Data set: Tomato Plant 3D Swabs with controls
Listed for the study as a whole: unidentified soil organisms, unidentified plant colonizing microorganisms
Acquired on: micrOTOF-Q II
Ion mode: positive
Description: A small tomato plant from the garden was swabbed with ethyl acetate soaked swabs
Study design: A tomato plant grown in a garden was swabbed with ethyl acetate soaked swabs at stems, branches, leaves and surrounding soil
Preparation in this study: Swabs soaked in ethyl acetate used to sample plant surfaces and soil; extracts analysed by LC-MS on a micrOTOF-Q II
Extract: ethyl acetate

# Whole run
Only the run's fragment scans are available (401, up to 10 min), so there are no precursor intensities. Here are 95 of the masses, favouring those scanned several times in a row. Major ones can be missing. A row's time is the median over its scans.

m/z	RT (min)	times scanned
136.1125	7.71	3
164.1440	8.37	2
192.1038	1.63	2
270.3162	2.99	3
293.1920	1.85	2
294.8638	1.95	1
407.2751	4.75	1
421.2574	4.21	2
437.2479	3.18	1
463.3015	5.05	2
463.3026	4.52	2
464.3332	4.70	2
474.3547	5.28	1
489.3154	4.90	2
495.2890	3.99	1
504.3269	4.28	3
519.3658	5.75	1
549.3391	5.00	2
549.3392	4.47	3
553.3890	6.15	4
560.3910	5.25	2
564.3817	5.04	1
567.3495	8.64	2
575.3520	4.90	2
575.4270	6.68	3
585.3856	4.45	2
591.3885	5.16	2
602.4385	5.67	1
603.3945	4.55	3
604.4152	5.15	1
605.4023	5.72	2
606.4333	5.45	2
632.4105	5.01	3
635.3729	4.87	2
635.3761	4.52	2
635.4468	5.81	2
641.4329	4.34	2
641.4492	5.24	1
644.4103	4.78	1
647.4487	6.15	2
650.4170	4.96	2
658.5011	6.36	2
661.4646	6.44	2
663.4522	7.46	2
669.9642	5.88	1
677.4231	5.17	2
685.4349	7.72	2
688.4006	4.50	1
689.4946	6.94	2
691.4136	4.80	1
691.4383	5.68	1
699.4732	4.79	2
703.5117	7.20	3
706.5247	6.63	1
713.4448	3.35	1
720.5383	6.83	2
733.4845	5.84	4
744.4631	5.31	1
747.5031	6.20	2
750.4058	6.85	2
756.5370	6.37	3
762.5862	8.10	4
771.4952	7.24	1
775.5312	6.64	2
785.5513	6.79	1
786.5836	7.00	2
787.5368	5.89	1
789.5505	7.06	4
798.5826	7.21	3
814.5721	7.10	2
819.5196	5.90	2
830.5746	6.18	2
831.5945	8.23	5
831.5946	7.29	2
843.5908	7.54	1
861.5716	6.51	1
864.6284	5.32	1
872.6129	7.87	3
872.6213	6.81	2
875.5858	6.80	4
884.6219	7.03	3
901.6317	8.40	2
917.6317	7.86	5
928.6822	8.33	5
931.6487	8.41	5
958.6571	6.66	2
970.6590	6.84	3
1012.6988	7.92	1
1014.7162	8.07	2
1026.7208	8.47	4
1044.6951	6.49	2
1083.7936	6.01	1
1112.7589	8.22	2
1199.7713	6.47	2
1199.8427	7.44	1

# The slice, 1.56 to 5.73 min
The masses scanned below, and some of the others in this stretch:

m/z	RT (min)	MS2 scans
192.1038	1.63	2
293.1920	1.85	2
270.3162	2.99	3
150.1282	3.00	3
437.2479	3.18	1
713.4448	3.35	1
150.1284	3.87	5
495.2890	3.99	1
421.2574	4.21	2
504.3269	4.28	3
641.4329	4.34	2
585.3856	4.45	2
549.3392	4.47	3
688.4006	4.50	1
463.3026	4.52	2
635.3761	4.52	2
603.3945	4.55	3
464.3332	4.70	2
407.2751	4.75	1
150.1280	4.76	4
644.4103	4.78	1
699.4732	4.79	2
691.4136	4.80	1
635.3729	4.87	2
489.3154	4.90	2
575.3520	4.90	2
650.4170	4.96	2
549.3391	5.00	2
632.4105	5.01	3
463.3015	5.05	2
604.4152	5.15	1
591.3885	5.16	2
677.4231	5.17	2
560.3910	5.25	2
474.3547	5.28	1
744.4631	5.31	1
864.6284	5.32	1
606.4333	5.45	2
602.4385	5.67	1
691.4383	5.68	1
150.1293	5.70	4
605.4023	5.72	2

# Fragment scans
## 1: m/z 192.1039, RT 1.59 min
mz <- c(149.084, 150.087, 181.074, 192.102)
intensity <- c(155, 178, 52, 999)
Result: Tentative composition C11H14NO2+.

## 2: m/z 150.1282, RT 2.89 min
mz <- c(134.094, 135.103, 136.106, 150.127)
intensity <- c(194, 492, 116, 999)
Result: Tentative composition C10H16N+. This scan alone may not settle the call.

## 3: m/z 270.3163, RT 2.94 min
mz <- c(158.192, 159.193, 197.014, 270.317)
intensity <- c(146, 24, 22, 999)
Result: Tentative composition C18H40N+.

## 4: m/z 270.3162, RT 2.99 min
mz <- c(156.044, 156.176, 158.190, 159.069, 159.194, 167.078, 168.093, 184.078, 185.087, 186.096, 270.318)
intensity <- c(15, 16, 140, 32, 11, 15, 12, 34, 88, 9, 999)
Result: Ion formula C18H40N+; adduct and structure open. This scan alone may not settle the call.

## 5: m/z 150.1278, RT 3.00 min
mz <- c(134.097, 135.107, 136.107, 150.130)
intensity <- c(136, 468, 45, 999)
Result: Tentative composition C10H16N+.

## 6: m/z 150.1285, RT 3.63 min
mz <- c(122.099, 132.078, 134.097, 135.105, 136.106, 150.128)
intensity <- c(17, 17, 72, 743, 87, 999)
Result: Tentative composition C10H16N+.

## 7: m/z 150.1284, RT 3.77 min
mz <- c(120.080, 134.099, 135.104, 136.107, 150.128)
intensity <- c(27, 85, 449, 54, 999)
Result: Peaks explained: 134.099 C9H12N+, 120.080 C8H10N+. Tentative composition C10H16N+.

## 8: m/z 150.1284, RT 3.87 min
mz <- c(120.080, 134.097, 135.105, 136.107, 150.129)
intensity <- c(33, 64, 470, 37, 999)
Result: Peaks explained: 134.097 C9H12N+, 120.080 C8H10N+. Tentative composition C10H16N+.

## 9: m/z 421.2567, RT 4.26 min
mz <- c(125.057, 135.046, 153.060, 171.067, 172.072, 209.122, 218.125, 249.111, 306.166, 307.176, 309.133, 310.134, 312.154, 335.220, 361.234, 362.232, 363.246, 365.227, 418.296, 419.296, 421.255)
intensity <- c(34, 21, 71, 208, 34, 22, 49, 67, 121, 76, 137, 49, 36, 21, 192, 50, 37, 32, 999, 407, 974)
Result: Losses from the precursor: C2H4O2 to 361.234. Tentative composition C22H38NaO6+. This scan alone may not settle the call. Much of the strong signal is not assigned to this ion.

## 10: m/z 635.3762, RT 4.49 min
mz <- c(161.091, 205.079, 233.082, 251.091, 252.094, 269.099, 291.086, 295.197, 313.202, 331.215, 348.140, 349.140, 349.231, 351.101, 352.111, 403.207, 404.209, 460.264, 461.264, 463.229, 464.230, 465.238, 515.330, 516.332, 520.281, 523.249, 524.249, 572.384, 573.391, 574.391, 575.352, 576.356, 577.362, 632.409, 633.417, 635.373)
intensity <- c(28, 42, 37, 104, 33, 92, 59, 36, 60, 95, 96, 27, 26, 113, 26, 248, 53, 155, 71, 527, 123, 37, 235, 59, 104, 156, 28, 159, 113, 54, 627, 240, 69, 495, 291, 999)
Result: Losses from the precursor: C2H4O2 to 575.352. Fragments: 575.352 C31H52NaO8+, 463.229 C23H36NaO8+, 403.207 C21H32NaO6+. C33H56NaO10+; most likely C33H56O10 as [M+Na]+. No structure assigned.

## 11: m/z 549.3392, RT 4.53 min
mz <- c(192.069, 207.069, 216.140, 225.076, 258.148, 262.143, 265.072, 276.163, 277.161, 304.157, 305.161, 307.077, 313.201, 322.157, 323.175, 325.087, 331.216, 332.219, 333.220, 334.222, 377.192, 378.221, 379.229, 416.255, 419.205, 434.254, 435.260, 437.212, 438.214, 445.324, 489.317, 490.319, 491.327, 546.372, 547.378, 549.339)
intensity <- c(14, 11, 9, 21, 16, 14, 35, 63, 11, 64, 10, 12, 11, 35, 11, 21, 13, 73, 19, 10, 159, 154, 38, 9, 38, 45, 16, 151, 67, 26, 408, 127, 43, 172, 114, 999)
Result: Losses from the precursor: C2H4O2 to 489.317. Assigned product ions: 489.317 C27H46NaO6+, 437.212 C21H34NaO8+, 377.192 C19H30NaO6+. Tentative composition C29H50NaO8+.

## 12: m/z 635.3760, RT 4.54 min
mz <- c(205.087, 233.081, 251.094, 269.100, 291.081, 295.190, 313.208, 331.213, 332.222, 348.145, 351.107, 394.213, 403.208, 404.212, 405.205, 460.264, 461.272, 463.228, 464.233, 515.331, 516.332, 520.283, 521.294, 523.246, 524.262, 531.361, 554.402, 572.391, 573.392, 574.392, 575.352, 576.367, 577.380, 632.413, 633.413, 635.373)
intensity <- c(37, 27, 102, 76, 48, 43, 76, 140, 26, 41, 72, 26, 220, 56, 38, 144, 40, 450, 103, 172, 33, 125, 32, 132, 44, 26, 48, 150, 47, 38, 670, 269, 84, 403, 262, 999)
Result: Losses from the precursor: C2H4O2 to 575.352. Assigned ions: 575.352 C31H52NaO8+, 463.228 C23H36NaO8+, 403.208 C21H32NaO6+, 251.094 C13H15O5+. C33H56NaO10+; most likely C33H56O10 as [M+Na]+. No structure assigned.

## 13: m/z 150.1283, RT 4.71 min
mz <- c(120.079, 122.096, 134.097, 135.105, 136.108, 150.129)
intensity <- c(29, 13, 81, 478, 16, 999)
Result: Tentative composition C10H16N+.

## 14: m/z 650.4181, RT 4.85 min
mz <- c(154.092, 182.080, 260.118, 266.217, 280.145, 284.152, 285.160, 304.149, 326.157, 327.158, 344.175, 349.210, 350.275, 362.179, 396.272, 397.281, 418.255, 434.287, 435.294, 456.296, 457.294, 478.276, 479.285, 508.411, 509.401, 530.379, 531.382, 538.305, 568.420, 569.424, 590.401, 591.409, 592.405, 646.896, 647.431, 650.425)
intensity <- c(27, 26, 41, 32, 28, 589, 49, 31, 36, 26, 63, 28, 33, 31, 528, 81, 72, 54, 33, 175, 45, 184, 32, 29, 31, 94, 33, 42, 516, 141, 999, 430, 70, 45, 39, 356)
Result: Losses from the precursor: C2H4O2 to 590.401. Fragment formulas: 590.401 C32H57NNaO7+, 284.152 C14H22NO5+. C34H61NNaO9+; most likely C34H61NO9 as [M+Na]+. No structure assigned.

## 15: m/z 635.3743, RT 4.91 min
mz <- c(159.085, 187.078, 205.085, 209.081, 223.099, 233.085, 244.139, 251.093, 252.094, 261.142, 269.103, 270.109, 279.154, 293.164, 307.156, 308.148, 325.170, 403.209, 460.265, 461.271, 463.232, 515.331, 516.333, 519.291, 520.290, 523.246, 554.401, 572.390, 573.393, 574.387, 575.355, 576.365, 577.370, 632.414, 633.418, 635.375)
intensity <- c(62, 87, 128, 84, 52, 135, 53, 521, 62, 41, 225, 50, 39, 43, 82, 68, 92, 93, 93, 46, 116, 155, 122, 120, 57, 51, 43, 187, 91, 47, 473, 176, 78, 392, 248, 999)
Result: Losses from the precursor: C2H4O2 to 575.355. C33H56NaO10+; most likely C33H56O10 as [M+Na]+. No structure assigned.

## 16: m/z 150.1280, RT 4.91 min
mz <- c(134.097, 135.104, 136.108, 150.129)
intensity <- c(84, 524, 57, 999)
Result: Tentative composition C10H16N+.

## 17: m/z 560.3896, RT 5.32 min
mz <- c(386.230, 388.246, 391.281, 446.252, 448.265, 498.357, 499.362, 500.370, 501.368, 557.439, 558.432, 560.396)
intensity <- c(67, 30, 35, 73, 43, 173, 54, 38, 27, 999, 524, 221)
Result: Tentative composition C31H55NNaO6+. This scan alone may not settle the call. Much of the strong signal is not assigned to this ion.

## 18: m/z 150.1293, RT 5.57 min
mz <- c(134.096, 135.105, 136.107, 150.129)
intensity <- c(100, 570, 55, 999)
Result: Tentative composition C10H16N+.

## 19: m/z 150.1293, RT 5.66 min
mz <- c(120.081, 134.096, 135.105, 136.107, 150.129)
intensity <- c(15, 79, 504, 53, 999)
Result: Tentative composition C10H16N+.

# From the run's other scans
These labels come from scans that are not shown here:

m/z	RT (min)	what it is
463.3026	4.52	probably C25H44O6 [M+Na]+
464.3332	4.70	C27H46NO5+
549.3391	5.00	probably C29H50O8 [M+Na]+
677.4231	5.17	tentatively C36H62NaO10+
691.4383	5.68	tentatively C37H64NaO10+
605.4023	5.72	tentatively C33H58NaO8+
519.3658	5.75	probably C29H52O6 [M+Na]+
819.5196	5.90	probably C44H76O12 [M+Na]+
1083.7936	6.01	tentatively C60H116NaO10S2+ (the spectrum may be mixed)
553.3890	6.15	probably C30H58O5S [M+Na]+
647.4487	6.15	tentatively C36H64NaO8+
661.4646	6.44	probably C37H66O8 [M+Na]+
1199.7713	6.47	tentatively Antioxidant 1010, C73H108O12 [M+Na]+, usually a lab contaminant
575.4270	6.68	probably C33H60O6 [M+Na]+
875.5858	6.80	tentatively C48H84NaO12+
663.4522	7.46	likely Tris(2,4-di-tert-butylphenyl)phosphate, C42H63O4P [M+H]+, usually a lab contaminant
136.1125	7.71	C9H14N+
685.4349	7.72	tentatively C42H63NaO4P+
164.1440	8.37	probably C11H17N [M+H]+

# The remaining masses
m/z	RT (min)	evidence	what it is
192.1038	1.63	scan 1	tentatively C11H14NO2+
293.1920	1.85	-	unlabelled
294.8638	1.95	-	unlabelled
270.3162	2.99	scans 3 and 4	tentatively C18H40N+
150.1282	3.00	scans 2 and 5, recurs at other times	tentatively C10H16N+ (perhaps background, or a peak's tail)
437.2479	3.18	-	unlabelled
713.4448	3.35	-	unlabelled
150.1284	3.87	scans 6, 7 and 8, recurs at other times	tentatively C10H16N+ (perhaps background, or a peak's tail)
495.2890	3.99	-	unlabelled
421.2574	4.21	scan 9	tentatively C22H38NaO6+ (the spectrum may be mixed)
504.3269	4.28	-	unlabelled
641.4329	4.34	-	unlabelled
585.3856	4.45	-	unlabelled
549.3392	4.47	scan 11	tentatively C29H50NaO8+
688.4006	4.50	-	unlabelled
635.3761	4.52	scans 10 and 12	probably C33H56O10 [M+Na]+
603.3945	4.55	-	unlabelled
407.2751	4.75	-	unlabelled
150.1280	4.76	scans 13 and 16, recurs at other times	tentatively C10H16N+ (perhaps background, or a peak's tail)
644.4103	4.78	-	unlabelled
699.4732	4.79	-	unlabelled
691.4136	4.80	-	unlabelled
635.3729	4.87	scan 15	probably C33H56O10 [M+Na]+
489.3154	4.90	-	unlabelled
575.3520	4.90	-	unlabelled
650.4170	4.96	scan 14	probably C34H61NO9 [M+Na]+
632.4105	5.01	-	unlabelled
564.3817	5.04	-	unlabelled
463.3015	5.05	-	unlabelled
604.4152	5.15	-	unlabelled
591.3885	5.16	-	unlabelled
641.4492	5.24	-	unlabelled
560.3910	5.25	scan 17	tentatively C31H55NNaO6+ (the spectrum may be mixed)
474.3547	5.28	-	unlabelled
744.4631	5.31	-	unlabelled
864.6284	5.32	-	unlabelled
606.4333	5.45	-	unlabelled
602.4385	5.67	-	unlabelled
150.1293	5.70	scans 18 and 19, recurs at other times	tentatively C10H16N+ (perhaps background, or a peak's tail)
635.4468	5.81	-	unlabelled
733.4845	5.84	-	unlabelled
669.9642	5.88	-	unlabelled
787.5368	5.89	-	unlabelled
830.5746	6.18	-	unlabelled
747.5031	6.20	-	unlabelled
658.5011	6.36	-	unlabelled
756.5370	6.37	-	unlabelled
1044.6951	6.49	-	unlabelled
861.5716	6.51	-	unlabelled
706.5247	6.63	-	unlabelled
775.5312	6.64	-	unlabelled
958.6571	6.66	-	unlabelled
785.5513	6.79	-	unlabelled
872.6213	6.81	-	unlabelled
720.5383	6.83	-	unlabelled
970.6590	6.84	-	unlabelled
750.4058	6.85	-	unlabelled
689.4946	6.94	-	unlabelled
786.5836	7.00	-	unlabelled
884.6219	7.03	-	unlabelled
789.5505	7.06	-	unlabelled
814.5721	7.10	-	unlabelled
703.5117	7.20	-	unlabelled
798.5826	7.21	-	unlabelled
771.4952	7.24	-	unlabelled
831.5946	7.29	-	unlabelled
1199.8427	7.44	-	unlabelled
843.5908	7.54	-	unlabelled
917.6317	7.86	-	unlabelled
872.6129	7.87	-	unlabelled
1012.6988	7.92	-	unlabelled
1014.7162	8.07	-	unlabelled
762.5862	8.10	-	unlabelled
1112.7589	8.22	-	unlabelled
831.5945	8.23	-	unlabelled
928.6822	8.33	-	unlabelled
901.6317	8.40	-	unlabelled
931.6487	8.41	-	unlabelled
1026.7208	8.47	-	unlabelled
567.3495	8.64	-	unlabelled